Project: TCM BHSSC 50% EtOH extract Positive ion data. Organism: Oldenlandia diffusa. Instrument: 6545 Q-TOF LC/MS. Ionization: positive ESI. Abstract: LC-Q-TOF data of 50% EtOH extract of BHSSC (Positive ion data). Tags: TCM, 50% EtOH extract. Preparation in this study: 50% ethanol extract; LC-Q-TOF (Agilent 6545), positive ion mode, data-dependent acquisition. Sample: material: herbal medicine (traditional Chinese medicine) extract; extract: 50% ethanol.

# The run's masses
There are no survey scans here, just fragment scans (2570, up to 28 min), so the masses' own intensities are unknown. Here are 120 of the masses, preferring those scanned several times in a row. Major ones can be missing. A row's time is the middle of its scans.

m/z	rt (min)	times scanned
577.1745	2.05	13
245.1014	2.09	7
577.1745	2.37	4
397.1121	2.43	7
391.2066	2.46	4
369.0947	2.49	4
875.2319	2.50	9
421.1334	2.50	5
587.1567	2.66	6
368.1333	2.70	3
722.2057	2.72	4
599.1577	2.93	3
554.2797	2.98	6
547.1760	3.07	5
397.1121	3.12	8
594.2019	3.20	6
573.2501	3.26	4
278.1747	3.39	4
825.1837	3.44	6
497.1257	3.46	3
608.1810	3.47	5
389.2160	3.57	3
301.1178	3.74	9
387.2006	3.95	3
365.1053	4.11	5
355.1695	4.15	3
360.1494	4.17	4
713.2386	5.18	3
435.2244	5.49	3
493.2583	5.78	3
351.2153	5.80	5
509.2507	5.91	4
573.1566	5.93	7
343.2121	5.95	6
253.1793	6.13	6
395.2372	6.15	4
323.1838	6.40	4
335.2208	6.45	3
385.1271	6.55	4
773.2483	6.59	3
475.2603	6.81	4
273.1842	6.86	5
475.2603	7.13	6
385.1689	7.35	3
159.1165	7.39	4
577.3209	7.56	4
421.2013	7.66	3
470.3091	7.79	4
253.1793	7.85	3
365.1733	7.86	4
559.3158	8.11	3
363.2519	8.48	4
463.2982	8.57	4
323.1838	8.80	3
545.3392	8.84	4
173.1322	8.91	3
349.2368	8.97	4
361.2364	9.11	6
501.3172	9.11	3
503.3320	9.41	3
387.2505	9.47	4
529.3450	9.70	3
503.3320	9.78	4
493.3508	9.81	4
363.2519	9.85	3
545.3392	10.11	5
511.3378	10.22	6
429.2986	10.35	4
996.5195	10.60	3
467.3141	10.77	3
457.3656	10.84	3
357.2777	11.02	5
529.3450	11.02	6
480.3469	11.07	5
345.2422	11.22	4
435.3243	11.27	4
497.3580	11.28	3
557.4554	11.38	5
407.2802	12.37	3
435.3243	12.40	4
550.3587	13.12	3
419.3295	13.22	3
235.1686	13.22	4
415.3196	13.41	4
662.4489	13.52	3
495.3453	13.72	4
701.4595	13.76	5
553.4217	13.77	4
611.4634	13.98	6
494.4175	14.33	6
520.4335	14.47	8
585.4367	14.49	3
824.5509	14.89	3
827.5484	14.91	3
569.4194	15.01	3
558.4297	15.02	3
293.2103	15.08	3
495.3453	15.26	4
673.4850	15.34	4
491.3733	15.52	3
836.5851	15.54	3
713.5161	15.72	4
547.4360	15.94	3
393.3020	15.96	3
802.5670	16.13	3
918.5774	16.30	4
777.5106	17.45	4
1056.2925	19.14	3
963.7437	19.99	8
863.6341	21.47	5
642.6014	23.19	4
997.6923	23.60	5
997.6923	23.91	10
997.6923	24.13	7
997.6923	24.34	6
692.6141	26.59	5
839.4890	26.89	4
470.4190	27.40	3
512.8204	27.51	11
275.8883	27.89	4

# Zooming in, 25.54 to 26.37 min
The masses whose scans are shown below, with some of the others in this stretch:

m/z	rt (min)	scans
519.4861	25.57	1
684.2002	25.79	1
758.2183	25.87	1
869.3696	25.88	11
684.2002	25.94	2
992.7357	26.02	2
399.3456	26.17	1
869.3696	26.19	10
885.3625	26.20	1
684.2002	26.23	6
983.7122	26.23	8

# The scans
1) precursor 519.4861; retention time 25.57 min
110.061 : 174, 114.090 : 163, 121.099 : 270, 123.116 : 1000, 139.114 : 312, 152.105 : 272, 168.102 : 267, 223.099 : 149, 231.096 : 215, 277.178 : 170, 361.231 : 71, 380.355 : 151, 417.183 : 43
Low-mass fragments fit 123.116 C9H15+, 110.061 C6H8NO+.

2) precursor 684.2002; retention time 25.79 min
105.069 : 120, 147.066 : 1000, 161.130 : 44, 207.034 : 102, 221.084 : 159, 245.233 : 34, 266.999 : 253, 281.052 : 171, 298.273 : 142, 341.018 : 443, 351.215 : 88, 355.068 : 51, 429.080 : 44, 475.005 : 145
Likely siloxane background ion.

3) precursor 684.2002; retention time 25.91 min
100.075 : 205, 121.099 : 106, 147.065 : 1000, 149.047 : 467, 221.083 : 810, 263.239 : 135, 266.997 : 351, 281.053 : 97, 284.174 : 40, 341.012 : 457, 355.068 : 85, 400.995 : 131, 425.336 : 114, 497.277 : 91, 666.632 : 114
Likely siloxane background ion. A better scan would help confirm this.

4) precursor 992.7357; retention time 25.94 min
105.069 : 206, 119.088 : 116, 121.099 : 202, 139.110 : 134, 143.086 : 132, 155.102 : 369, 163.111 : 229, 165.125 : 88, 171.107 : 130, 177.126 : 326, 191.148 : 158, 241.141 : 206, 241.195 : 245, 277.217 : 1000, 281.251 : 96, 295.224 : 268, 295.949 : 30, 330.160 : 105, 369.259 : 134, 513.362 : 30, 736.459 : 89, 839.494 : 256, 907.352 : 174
Ion formula probably C57H102NO12+.
Peaks:
- 105.069: C8H9+
- 121.099: C9H13+
- 143.086: C11H11+
- 163.111: C11H15O+
- 177.126: C12H17O+
- 241.141: C13H21O4+
- 241.195: C18H25+
- 277.217: C18H29O2+
- 295.224: C18H31O3+
- 736.459: C40H66NO11+

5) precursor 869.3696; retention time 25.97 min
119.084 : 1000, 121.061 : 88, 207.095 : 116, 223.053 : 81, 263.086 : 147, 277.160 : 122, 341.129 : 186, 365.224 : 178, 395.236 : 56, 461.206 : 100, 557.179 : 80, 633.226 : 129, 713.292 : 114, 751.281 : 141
Ion formula probably C53H59O7P2+.
Peaks:
- 119.084: C9H11+
- 263.086: C21H11+

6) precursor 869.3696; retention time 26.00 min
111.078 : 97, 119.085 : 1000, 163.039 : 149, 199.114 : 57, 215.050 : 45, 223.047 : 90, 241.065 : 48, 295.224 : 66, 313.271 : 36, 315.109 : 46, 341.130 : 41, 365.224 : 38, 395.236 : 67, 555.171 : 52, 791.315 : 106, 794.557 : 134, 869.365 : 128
Ion C53H59O7P2+, likely [M+H]+ of C53H58O7P2; structure open. A better scan would help confirm this.
Ranked candidates for C53H58O7P2 [M+H]+:
- CC(C)(c1ccccc1)c1ccc(OP2OCC3(CO2)COP(=O)(Oc2ccc(C(C)(C)c4ccccc4)cc2C(C)(C)c2ccccc2)OC3)c(C(C)(C)c2ccccc2)c1 (in silico), p=10%
- other, p=90%
Peaks:
- 119.085: C9H11+
- 163.039: C9H7O3+
- 223.047: C4H17O6P2+
- 295.224: C18H31O3+
- 315.109: C11H25O6P2+
- 869.365: C53H59O7P2+ precursor

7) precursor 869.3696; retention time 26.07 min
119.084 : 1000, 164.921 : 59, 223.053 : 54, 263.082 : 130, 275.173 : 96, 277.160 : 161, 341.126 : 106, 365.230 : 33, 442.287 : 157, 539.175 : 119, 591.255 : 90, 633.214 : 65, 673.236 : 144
Ion formula probably C53H59O7P2+.
Peaks:
- 119.084: C9H11+
- 341.126: C13H27O6P2+

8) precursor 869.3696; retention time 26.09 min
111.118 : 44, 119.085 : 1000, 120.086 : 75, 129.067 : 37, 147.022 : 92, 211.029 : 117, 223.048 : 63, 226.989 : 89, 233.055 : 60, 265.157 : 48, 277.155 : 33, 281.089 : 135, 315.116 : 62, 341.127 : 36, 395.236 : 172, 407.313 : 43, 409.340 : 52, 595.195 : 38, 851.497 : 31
Ion C53H59O7P2+, likely [M+H]+ of C53H58O7P2; structure open. A better scan would help confirm this.
Ranked candidates for C53H58O7P2 [M+H]+:
- CC(C)(c1ccccc1)c1ccc(OP2OCC3(CO2)COP(=O)(Oc2ccc(C(C)(C)c4ccccc4)cc2C(C)(C)c2ccccc2)OC3)c(C(C)(C)c2ccccc2)c1 (in silico), p=11%
- other, p=89%
Peaks:
- 119.085: C9H11+
- 223.048: C4H17O6P2+
- 281.089: C7H23O7P2+
- 407.313: C25H43O4+

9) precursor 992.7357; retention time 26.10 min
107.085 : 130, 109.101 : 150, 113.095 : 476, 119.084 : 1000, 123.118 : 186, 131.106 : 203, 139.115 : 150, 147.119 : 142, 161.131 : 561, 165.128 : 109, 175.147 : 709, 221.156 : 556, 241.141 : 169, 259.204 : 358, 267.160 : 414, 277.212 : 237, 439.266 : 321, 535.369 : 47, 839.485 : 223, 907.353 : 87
Low-mass fragments fit 165.128 C11H17O+, 123.118 C9H15+, 109.101 C8H13+, 107.085 C8H11+.

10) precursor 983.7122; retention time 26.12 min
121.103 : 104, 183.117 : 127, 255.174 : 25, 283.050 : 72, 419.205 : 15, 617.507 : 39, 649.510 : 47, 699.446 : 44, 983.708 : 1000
Tentatively the lipid Hex2Cer 42:5;O2 (C54H95NO13, [M+NH4]+).
Peaks:
- 183.117: C14H15+
- 255.174: C18H23O+
- 419.205: C23H31O7+
- 649.510: C38H69N2O6+
- 699.446: C36H63N2O11+
- 983.708: C54H99N2O13+ precursor

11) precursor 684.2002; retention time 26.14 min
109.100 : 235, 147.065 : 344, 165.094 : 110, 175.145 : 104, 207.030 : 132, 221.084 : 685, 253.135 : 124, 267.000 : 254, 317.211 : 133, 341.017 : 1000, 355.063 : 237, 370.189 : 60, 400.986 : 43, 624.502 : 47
Likely siloxane background ion. A better scan would help confirm this.

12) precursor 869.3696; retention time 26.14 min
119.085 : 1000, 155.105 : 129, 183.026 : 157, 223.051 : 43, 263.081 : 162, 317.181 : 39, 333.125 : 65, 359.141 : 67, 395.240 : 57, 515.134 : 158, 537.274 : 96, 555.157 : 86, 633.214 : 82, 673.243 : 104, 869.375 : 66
Ion C53H59O7P2+, likely [M+H]+ of C53H58O7P2; structure open. A better scan would help confirm this.
Ranked candidates for C53H58O7P2 [M+H]+:
- CC(C)(c1ccccc1)c1ccc(OP2OCC3(CO2)COP(=O)(Oc2ccc(C(C)(C)c4ccccc4)cc2C(C)(C)c2ccccc2)OC3)c(C(C)(C)c2ccccc2)c1 (in silico), p=11%
- other, p=89%
Peaks:
- 119.085: C9H11+
- 223.051: C11H12O3P+
- 869.375: C53H59O7P2+ precursor

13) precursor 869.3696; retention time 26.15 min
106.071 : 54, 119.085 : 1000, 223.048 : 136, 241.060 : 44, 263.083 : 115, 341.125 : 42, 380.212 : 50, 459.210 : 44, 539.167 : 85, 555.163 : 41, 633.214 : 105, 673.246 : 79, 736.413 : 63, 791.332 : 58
Ion C53H59O7P2+, likely [M+H]+ of C53H58O7P2; structure open.
Ranked candidates for C53H58O7P2 [M+H]+:
- CC(C)(c1ccccc1)c1ccc(OP2OCC3(CO2)COP(=O)(Oc2ccc(C(C)(C)c4ccccc4)cc2C(C)(C)c2ccccc2)OC3)c(C(C)(C)c2ccccc2)c1 (in silico), p=15%
- other, p=85%
Peaks:
- 119.085: C9H11+
- 223.048: C4H17O6P2+
- 241.060: C11H14O4P+
- 341.125: C13H27O6P2+
- 791.332: C51H53O4P2+ (loss of C2H6O3)

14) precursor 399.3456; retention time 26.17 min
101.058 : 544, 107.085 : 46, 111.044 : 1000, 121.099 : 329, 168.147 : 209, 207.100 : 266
Ion formula probably C24H47O4+.
Ranked candidates for C24H46O4 [M+H]+:
- bis(7-methyloctyl) hexanedioate, CC(C)CCCCCCOC(=O)CCCCC(=O)OCCCCCCC(C)C, p=22%
- 6-octadecoxy-6-oxohexanoic acid, CCCCCCCCCCCCCCCCCCOC(=O)CCCCC(=O)O, p=6%
- 10-oxo-10-tetradecoxydecanoic acid, CCCCCCCCCCCCCCOC(=O)CCCCCCCCC(=O)O, p=4%
- dinonyl hexanedioate, CCCCCCCCCOC(=O)CCCCC(=O)OCCCCCCCCC, p=4%
- other, p=64%
Peaks:
- 101.058: C5H9O2+
- 107.085: C8H11+
- 111.044: C6H7O2+
- 121.099: C9H13+

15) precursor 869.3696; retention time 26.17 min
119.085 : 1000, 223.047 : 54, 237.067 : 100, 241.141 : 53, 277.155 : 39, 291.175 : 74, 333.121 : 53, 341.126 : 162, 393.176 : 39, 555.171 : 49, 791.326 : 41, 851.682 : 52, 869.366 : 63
Ion formula probably C53H59O7P2+.
Peaks:
- 119.085: C9H11+
- 223.047: C4H17O6P2+
- 241.141: C13H21O4+
- 291.175: C21H23O+
- 333.121: C11H27O7P2+
- 791.326: C47H53O7P2+ (loss of C6H6)
- 869.366: C53H59O7P2+ precursor

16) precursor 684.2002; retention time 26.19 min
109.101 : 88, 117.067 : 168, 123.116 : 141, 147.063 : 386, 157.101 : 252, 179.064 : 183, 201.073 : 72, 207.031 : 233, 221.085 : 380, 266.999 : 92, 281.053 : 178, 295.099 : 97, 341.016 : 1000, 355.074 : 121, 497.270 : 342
Likely siloxane background ion. A better scan would help confirm this.

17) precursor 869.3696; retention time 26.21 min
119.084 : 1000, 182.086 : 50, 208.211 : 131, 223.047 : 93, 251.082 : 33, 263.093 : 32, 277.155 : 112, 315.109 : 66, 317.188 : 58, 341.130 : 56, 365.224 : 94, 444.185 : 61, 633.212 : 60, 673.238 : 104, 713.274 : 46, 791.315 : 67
Ion C53H59O7P2+, likely [M+H]+ of C53H58O7P2; structure open. A better scan would help confirm this.
Ranked candidates for C53H58O7P2 [M+H]+:
- CC(C)(c1ccccc1)c1ccc(OP2OCC3(CO2)COP(=O)(Oc2ccc(C(C)(C)c4ccccc4)cc2C(C)(C)c2ccccc2)OC3)c(C(C)(C)c2ccccc2)c1 (in silico), p=11%
- other, p=89%
Peaks:
- 119.084: C9H11+
- 223.047: C4H17O6P2+
- 277.155: C13H26O4P+
- 315.109: C11H25O6P2+
- 713.274: C41H47O7P2+

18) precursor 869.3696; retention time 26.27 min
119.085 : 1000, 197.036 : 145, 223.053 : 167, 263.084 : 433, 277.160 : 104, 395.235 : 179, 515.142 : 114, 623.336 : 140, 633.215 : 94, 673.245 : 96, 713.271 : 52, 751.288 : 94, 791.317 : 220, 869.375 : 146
Ion C53H59O7P2+, likely [M+H]+ of C53H58O7P2; structure open.
Ranked candidates for C53H58O7P2 [M+H]+:
- CC(C)(c1ccccc1)c1ccc(OP2OCC3(CO2)COP(=O)(Oc2ccc(C(C)(C)c4ccccc4)cc2C(C)(C)c2ccccc2)OC3)c(C(C)(C)c2ccccc2)c1 (in silico), p=15%
- other, p=85%
Peaks:
- 119.085: C9H11+
- 197.036: C9H10O3P+
- 515.142: C33H24O4P+
- 713.271: C41H47O7P2+
- 869.375: C53H59O7P2+ precursor

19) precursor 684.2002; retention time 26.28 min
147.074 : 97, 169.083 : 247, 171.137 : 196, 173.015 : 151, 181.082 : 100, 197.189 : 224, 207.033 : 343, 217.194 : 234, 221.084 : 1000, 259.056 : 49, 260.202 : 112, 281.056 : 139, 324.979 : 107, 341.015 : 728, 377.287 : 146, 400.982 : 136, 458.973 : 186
Likely siloxane background ion. A better scan would help confirm this.

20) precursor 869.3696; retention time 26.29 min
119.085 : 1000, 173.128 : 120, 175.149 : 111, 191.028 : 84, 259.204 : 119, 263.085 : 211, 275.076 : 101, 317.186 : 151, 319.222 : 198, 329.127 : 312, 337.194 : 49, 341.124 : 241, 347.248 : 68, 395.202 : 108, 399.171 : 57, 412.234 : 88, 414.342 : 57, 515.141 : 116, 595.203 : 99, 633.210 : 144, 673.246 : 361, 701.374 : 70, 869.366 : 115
Ion C53H59O7P2+, likely [M+H]+ of C53H58O7P2; structure open. A better scan would help confirm this.
Ranked candidates for C53H58O7P2 [M+H]+:
- CC(C)(c1ccccc1)c1ccc(OP2OCC3(CO2)COP(=O)(Oc2ccc(C(C)(C)c4ccccc4)cc2C(C)(C)c2ccccc2)OC3)c(C(C)(C)c2ccccc2)c1 (in silico), p=11%
- other, p=89%
Peaks:
- 119.085: C9H11+
- 175.149: C13H19+
- 259.204: C18H27O+
- 263.085: C21H11+
- 341.124: C13H27O6P2+
- 701.374: C46H54O4P+
- 869.366: C53H59O7P2+ precursor

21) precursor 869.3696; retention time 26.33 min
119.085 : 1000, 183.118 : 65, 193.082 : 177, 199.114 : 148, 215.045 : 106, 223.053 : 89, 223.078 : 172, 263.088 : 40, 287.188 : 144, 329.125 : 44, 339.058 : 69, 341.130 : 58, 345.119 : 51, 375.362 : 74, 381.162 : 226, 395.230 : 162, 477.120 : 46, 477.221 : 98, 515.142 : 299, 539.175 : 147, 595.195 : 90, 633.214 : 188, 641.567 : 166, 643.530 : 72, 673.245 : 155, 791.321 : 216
Ion C53H59O7P2+, likely [M+H]+ of C53H58O7P2; structure open. A better scan would help confirm this.
Ranked candidates for C53H58O7P2 [M+H]+:
- CC(C)(c1ccccc1)c1ccc(OP2OCC3(CO2)COP(=O)(Oc2ccc(C(C)(C)c4ccccc4)cc2C(C)(C)c2ccccc2)OC3)c(C(C)(C)c2ccccc2)c1 (in silico), p=11%
- other, p=89%
Peaks:
- 119.085: C9H11+
- 215.045: C9H12O4P+
- 287.188: C12H33O3P2+
- 329.125: C12H27O6P2+
- 345.119: C12H27O7P2+
- 395.230: C22H36O4P+
- 515.142: C33H24O4P+
- 791.321: C47H53O7P2+ (loss of C6H6)

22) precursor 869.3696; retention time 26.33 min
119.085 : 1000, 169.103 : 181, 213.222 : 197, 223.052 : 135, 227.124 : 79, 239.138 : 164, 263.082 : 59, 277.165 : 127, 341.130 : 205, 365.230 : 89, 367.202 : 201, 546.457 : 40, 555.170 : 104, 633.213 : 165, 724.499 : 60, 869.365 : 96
Ion C53H59O7P2+, likely [M+H]+ of C53H58O7P2; structure open. A better scan would help confirm this.
Ranked candidates for C53H58O7P2 [M+H]+:
- CC(C)(c1ccccc1)c1ccc(OP2OCC3(CO2)COP(=O)(Oc2ccc(C(C)(C)c4ccccc4)cc2C(C)(C)c2ccccc2)OC3)c(C(C)(C)c2ccccc2)c1 (in silico), p=11%
- other, p=89%
Peaks:
- 119.085: C9H11+
- 213.222: C14H29O+
- 239.138: C10H24O4P+
- 869.365: C53H59O7P2+ precursor

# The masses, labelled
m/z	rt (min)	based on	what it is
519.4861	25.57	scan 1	unknown
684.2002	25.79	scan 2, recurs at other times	probably a siloxane background ion (perhaps background, or a peak's tail)
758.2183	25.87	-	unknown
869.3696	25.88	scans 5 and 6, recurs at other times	probably C53H58O7P2 [M+H]+ (perhaps background, or a peak's tail)
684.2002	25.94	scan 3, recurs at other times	probably a siloxane background ion (perhaps background, or a peak's tail)
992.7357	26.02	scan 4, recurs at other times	tentatively C57H102NO12+ (perhaps background, or a peak's tail)
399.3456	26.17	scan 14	tentatively C24H47O4+
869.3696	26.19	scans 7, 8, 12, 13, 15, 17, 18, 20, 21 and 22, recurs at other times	probably C53H58O7P2 [M+H]+ (perhaps background, or a peak's tail)
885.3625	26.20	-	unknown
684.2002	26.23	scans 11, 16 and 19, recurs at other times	probably a siloxane background ion (perhaps background, or a peak's tail)
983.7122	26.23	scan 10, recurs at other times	tentatively Hex2Cer 42:5;O2, C54H95NO13 [M+NH4]+ (perhaps background, or a peak's tail)